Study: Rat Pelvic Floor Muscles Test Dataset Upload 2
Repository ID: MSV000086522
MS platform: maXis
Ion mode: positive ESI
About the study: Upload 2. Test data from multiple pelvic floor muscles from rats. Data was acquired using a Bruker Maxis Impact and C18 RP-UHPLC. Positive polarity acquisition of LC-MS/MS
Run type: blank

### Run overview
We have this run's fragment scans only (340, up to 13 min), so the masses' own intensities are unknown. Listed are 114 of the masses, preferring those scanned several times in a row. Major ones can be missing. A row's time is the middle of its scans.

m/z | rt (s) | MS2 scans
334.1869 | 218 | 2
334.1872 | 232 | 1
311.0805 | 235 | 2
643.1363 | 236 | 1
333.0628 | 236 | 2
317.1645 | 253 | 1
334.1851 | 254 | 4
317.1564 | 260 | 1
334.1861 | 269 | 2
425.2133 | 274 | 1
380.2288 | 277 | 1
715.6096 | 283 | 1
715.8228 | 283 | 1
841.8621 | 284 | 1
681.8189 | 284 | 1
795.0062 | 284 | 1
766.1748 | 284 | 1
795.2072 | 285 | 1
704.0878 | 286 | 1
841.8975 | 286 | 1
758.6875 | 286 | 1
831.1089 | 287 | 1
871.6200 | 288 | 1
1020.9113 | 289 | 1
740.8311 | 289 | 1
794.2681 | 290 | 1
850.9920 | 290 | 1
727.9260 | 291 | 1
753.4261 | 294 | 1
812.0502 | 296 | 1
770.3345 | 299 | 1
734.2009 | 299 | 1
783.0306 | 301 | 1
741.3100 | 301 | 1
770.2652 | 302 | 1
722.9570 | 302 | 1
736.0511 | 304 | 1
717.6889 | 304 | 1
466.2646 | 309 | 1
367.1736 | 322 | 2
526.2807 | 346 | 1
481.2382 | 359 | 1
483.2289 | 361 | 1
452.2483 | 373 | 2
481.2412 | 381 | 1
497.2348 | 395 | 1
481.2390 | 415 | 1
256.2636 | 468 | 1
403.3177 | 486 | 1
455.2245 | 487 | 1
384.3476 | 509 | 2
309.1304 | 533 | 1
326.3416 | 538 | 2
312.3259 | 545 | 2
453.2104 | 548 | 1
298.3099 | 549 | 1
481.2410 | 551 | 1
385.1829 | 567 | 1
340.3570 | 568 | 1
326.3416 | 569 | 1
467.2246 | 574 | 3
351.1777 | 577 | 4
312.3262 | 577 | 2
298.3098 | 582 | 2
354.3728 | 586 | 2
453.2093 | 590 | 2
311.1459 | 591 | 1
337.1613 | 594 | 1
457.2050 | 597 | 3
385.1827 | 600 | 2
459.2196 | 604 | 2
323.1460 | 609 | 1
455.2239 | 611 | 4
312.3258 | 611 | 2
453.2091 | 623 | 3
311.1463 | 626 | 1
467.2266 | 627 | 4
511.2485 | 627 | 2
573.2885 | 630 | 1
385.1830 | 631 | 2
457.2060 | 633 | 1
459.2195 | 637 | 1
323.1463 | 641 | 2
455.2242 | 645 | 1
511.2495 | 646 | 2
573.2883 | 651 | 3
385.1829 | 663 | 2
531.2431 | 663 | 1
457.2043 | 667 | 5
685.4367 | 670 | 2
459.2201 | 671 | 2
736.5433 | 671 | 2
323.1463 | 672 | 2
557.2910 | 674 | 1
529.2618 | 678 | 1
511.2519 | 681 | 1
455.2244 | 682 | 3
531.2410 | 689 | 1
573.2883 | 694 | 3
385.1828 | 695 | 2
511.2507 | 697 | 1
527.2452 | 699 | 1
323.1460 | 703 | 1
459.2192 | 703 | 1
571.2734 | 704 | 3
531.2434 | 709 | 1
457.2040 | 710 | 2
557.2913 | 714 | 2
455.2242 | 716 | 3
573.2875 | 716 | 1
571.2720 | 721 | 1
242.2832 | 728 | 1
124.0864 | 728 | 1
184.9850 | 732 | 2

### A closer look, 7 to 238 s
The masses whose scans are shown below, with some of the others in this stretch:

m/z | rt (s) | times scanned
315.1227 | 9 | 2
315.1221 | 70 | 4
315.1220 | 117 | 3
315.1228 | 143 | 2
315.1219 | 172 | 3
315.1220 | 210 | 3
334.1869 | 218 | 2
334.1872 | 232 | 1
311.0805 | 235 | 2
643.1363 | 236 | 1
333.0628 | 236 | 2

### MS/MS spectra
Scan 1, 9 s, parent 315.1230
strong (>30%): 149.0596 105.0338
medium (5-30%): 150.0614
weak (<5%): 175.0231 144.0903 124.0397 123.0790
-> [M+H]+ of C18H18O5, probably Diethylene glycol dibenzoate, O=C(OCCOCCOC(=O)c1ccccc1)c1ccccc1. Confidence 0.71.
Fragment ions:
- 105.0338: C7H5O+ benzoyl
- 149.0596: C9H9O2+ (C9H10O3 lost)
Candidates for C18H18O5 [M+H]+, with the chance of each:
- Diethylene glycol dibenzoate, O=C(OCCOCCOC(=O)c1ccccc1)c1ccccc1 0.71
- something else 0.29

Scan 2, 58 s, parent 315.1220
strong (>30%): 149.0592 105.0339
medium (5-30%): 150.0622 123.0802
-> [M+H]+ of C18H18O5, probably Diethylene glycol dibenzoate, O=C(OCCOCCOC(=O)c1ccccc1)c1ccccc1. Confidence 0.72.
Fragment ions:
- 105.0339: C7H5O+ benzoyl
- 149.0592: C9H9O2+ (C9H10O3 lost)
Candidates for C18H18O5 [M+H]+, with the chance of each:
- Diethylene glycol dibenzoate, O=C(OCCOCCOC(=O)c1ccccc1)c1ccccc1 0.72
- something else 0.28

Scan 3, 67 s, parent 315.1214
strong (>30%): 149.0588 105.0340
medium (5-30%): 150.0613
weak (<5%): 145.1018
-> [M+H]+ of C18H18O5, probably Diethylene glycol dibenzoate, O=C(OCCOCCOC(=O)c1ccccc1)c1ccccc1. Confidence 0.72.
Fragment ions:
- 105.0340: C7H5O+ benzoyl
- 149.0588: C9H9O2+ (C9H10O3 lost)
Candidates for C18H18O5 [M+H]+, with the chance of each:
- Diethylene glycol dibenzoate, O=C(OCCOCCOC(=O)c1ccccc1)c1ccccc1 0.72
- something else 0.28

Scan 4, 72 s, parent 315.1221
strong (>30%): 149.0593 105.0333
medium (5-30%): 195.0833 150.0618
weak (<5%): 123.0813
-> [M+H]+ of C18H18O5, probably Diethylene glycol dibenzoate, O=C(OCCOCCOC(=O)c1ccccc1)c1ccccc1. Confidence 0.72.
Fragment ions:
- 105.0333: C7H5O+ benzoyl
- 149.0593: C9H9O2+ (C9H10O3 lost)
Candidates for C18H18O5 [M+H]+, with the chance of each:
- Diethylene glycol dibenzoate, O=C(OCCOCCOC(=O)c1ccccc1)c1ccccc1 0.72
- something else 0.28

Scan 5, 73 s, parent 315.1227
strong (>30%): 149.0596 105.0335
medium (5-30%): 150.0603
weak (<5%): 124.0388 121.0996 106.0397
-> [M+H]+ of C18H18O5, probably Diethylene glycol dibenzoate, O=C(OCCOCCOC(=O)c1ccccc1)c1ccccc1. Confidence 0.72.
Fragment ions:
- 105.0335: C7H5O+ benzoyl
- 149.0596: C9H9O2+ (C9H10O3 lost)
Candidates for C18H18O5 [M+H]+, with the chance of each:
- Diethylene glycol dibenzoate, O=C(OCCOCCOC(=O)c1ccccc1)c1ccccc1 0.72
- something else 0.28

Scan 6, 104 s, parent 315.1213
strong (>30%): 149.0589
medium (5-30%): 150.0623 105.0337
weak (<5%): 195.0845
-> [M+H]+ of C18H18O5, probably Diethylene glycol dibenzoate, O=C(OCCOCCOC(=O)c1ccccc1)c1ccccc1. Confidence 0.72.
Fragment ions:
- 105.0337: C7H5O+ benzoyl
- 149.0589: C9H9O2+ (C9H10O3 lost)
Candidates for C18H18O5 [M+H]+, with the chance of each:
- Diethylene glycol dibenzoate, O=C(OCCOCCOC(=O)c1ccccc1)c1ccccc1 0.72
- something else 0.28

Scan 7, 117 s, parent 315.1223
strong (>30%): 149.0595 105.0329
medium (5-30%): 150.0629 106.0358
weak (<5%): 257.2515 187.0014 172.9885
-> [M+H]+ of C18H18O5, probably Diethylene glycol dibenzoate, O=C(OCCOCCOC(=O)c1ccccc1)c1ccccc1. Confidence 0.71.
Fragment ions:
- 105.0329: C7H5O+ benzoyl
- 149.0595: C9H9O2+ (C9H10O3 lost)
Candidates for C18H18O5 [M+H]+, with the chance of each:
- Diethylene glycol dibenzoate, O=C(OCCOCCOC(=O)c1ccccc1)c1ccccc1 0.71
- something else 0.29

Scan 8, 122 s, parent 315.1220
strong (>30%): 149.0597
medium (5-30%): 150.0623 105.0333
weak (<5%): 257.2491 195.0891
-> [M+H]+ of C18H18O5, probably Diethylene glycol dibenzoate, O=C(OCCOCCOC(=O)c1ccccc1)c1ccccc1. Confidence 0.72.
Fragment ions:
- 105.0333: C7H5O+ benzoyl
- 149.0597: C9H9O2+ (C9H10O3 lost)
Candidates for C18H18O5 [M+H]+, with the chance of each:
- Diethylene glycol dibenzoate, O=C(OCCOCCOC(=O)c1ccccc1)c1ccccc1 0.72
- something else 0.28

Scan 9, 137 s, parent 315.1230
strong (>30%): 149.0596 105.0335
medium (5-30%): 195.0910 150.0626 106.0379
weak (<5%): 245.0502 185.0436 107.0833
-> [M+H]+ of C18H18O5, probably Diethylene glycol dibenzoate, O=C(OCCOCCOC(=O)c1ccccc1)c1ccccc1. Confidence 0.71.
Fragment ions:
- 105.0335: C7H5O+ benzoyl
- 149.0596: C9H9O2+ (C9H10O3 lost)
Candidates for C18H18O5 [M+H]+, with the chance of each:
- Diethylene glycol dibenzoate, O=C(OCCOCCOC(=O)c1ccccc1)c1ccccc1 0.71
- something else 0.29

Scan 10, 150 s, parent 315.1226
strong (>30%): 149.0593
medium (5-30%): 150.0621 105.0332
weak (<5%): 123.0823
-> [M+H]+ of C18H18O5, probably Diethylene glycol dibenzoate, O=C(OCCOCCOC(=O)c1ccccc1)c1ccccc1. Confidence 0.72.
Fragment ions:
- 105.0332: C7H5O+ benzoyl
- 149.0593: C9H9O2+ (C9H10O3 lost)
Candidates for C18H18O5 [M+H]+, with the chance of each:
- Diethylene glycol dibenzoate, O=C(OCCOCCOC(=O)c1ccccc1)c1ccccc1 0.72
- something else 0.28

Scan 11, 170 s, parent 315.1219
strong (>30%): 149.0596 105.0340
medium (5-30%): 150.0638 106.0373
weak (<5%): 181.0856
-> [M+H]+ of C18H18O5, probably Diethylene glycol dibenzoate, O=C(OCCOCCOC(=O)c1ccccc1)c1ccccc1. Confidence 0.72.
Fragment ions:
- 105.0340: C7H5O+ benzoyl
- 149.0596: C9H9O2+ (C9H10O3 lost)
Candidates for C18H18O5 [M+H]+, with the chance of each:
- Diethylene glycol dibenzoate, O=C(OCCOCCOC(=O)c1ccccc1)c1ccccc1 0.72
- something else 0.28

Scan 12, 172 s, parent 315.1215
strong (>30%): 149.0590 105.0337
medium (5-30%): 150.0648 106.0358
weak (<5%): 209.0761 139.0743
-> [M+H]+ of C18H18O5, probably Diethylene glycol dibenzoate, O=C(OCCOCCOC(=O)c1ccccc1)c1ccccc1. Confidence 0.71.
Fragment ions:
- 105.0337: C7H5O+ benzoyl
- 149.0590: C9H9O2+ (C9H10O3 lost)
Candidates for C18H18O5 [M+H]+, with the chance of each:
- Diethylene glycol dibenzoate, O=C(OCCOCCOC(=O)c1ccccc1)c1ccccc1 0.71
- something else 0.29

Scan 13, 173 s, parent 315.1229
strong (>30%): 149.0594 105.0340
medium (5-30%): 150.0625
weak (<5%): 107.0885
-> [M+H]+ of C18H18O5, probably Diethylene glycol dibenzoate, O=C(OCCOCCOC(=O)c1ccccc1)c1ccccc1. Confidence 0.72.
Fragment ions:
- 105.0340: C7H5O+ benzoyl
- 149.0594: C9H9O2+ (C9H10O3 lost)
Candidates for C18H18O5 [M+H]+, with the chance of each:
- Diethylene glycol dibenzoate, O=C(OCCOCCOC(=O)c1ccccc1)c1ccccc1 0.72
- something else 0.28

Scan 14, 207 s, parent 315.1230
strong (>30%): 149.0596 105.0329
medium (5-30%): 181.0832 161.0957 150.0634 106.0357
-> [M+H]+ of C18H18O5, probably Diethylene glycol dibenzoate, O=C(OCCOCCOC(=O)c1ccccc1)c1ccccc1. Confidence 0.71.
Fragment ions:
- 105.0329: C7H5O+ benzoyl
- 149.0596: C9H9O2+ (C9H10O3 lost)
- 161.0957: C11H13O+ (C7H6O4 lost)
Candidates for C18H18O5 [M+H]+, with the chance of each:
- Diethylene glycol dibenzoate, O=C(OCCOCCOC(=O)c1ccccc1)c1ccccc1 0.71
- something else 0.29

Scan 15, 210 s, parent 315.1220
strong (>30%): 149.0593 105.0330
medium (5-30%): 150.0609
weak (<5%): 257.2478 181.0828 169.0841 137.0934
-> [M+H]+ of C18H18O5, probably Diethylene glycol dibenzoate, O=C(OCCOCCOC(=O)c1ccccc1)c1ccccc1. Confidence 0.71.
Fragment ions:
- 105.0330: C7H5O+ benzoyl
- 149.0593: C9H9O2+ (C9H10O3 lost)
Candidates for C18H18O5 [M+H]+, with the chance of each:
- Diethylene glycol dibenzoate, O=C(OCCOCCOC(=O)c1ccccc1)c1ccccc1 0.71
- something else 0.29

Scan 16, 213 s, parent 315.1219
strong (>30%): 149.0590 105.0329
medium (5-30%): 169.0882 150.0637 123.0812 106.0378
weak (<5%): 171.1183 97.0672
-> [M+H]+ of C18H18O5, probably Diethylene glycol dibenzoate, O=C(OCCOCCOC(=O)c1ccccc1)c1ccccc1. Confidence 0.71.
Fragment ions:
- 105.0329: C7H5O+ benzoyl
- 149.0590: C9H9O2+ (C9H10O3 lost)
Candidates for C18H18O5 [M+H]+, with the chance of each:
- Diethylene glycol dibenzoate, O=C(OCCOCCOC(=O)c1ccccc1)c1ccccc1 0.71
- something else 0.29

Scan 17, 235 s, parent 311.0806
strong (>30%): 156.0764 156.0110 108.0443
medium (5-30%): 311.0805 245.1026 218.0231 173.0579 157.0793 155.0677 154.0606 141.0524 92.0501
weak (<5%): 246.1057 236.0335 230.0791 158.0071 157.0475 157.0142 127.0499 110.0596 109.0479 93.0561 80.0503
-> [M+H]+ of C12H14N4O4S, probably Sulfadimethoxine, COc1cc(NS(=O)(=O)c2ccc(N)cc2)nc(OC)n1. Confidence 0.79. Class: Benzene and substituted derivatives.
Fragment ions:
- 92.0501: C6H6N+
- 108.0443: C6H6NO+
- 154.0606: C6H8N3O2+ (C6H7NO2S lost)
- 156.0110: C6H6NO2S+ (C6H9N3O2 lost)
- 156.0764: C6H10N3O2+ (C6H5NO2S lost)
- 218.0231: C6H8N3O4S+ (C6H7N lost)
- 245.1026: C12H13N4O2+ (H2O2S lost)
- 311.0805: C12H15N4O4S+ (precursor)
Candidates for C12H14N4O4S [M+H]+, with the chance of each:
- Sulfadimethoxine, COc1cc(NS(=O)(=O)c2ccc(N)cc2)nc(OC)n1 0.79
- sulphamoprine, COc1cc(OC)nc(NS(=O)(=O)c2ccc(N)cc2)n1 0.09
- Sulfadoxine, COc1ncnc(NS(=O)(=O)c2ccc(N)cc2)c1OC 0.05
- something else 0.07

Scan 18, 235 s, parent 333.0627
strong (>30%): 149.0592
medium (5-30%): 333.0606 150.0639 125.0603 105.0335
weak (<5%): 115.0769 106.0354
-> Elutes with scan 17, and together they fit one molecule, C12H14N4O4S, as [M+H]+ there and [M+Na]+ here. [M+Na]+ of C12H14N4O4S, probably Sulfadimethoxine, COc1cc(NS(=O)(=O)c2ccc(N)cc2)nc(OC)n1. Confidence 0.71. Class: Benzene and substituted derivatives. This ion alone may not settle the call.
Fragment ions:
- 105.0335: C7H5O+
- 125.0603: C7H9O2+
- 149.0592: C9H9O2+ (C3H5N4NaO2S lost)
- 333.0606: C12H14N4NaO4S+ (precursor)

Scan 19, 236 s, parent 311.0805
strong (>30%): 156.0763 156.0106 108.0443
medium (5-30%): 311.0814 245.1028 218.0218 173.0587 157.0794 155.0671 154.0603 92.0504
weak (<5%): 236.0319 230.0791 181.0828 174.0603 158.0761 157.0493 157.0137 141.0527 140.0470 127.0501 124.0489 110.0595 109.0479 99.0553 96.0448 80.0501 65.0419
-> [M+H]+ of C12H14N4O4S, probably Sulfadimethoxine, COc1cc(NS(=O)(=O)c2ccc(N)cc2)nc(OC)n1. Confidence 0.79. Class: Benzene and substituted derivatives.
Fragment ions:
- 108.0443: C6H6NO+
- 154.0603: C6H8N3O2+ (C6H7NO2S lost)
- 156.0106: C6H6NO2S+ (C6H9N3O2 lost)
- 156.0763: C6H10N3O2+ (C6H5NO2S lost)
- 218.0218: C6H8N3O4S+ (C6H7N lost)
- 245.1028: C12H13N4O2+ (H2O2S lost)
- 311.0814: C12H15N4O4S+ (precursor)
Candidates for C12H14N4O4S [M+H]+, with the chance of each:
- Sulfadimethoxine, COc1cc(NS(=O)(=O)c2ccc(N)cc2)nc(OC)n1 0.79
- sulphamoprine, COc1cc(OC)nc(NS(=O)(=O)c2ccc(N)cc2)n1 0.09
- Sulfadoxine, COc1ncnc(NS(=O)(=O)c2ccc(N)cc2)c1OC 0.05
- something else 0.07

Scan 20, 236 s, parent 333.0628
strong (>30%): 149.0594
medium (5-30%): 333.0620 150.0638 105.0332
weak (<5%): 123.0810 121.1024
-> Comes out with scan 17, and together they fit one molecule, C12H14N4O4S, as [M+H]+ there and [M+Na]+ here. [M+Na]+ of C12H14N4O4S; best candidate, uncertain: Sulfadimethoxine, COc1cc(NS(=O)(=O)c2ccc(N)cc2)nc(OC)n1. This ion alone may not settle the call. Confidence 0.52.
Fragment ions:
- 105.0332: C7H5O+
- 149.0594: C9H9O2+ (C3H5N4NaO2S lost)
- 333.0620: C12H14N4NaO4S+ (precursor)

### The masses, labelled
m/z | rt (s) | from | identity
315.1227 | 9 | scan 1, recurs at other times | likely Diethylene glycol dibenzoate, C18H18O5 [M+H]+, usually a lab contaminant (perhaps background, or a peak's tail)
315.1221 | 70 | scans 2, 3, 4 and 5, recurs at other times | likely Diethylene glycol dibenzoate, C18H18O5 [M+H]+, usually a lab contaminant (perhaps background, or a peak's tail)
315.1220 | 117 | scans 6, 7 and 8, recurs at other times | likely Diethylene glycol dibenzoate, C18H18O5 [M+H]+, usually a lab contaminant (perhaps background, or a peak's tail)
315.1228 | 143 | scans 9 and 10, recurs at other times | likely Diethylene glycol dibenzoate, C18H18O5 [M+H]+, usually a lab contaminant (perhaps background, or a peak's tail)
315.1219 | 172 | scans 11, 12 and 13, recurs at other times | likely Diethylene glycol dibenzoate, C18H18O5 [M+H]+, usually a lab contaminant (perhaps background, or a peak's tail)
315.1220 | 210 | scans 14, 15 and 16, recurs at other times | likely Diethylene glycol dibenzoate, C18H18O5 [M+H]+, usually a lab contaminant (perhaps background, or a peak's tail)
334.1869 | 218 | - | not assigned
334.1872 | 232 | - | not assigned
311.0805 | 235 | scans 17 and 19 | likely Sulfadimethoxine, C12H14N4O4S [M+H]+, often an added standard
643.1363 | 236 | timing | probably [2M+Na]+ of the molecule that gives 311.0805 (likely Sulfadimethoxine), often an added standard
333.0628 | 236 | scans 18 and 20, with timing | probably [M+Na]+ of the molecule that gives 311.0805 (likely Sulfadimethoxine), often an added standard

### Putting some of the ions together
- At 235 s, 3 masses probably come from one molecule, likely Sulfadimethoxine (C12H14N4O4S), often an added standard: 311.0805 [M+H]+, 333.0628 [M+Na]+ and 643.1363 [2M+Na]+.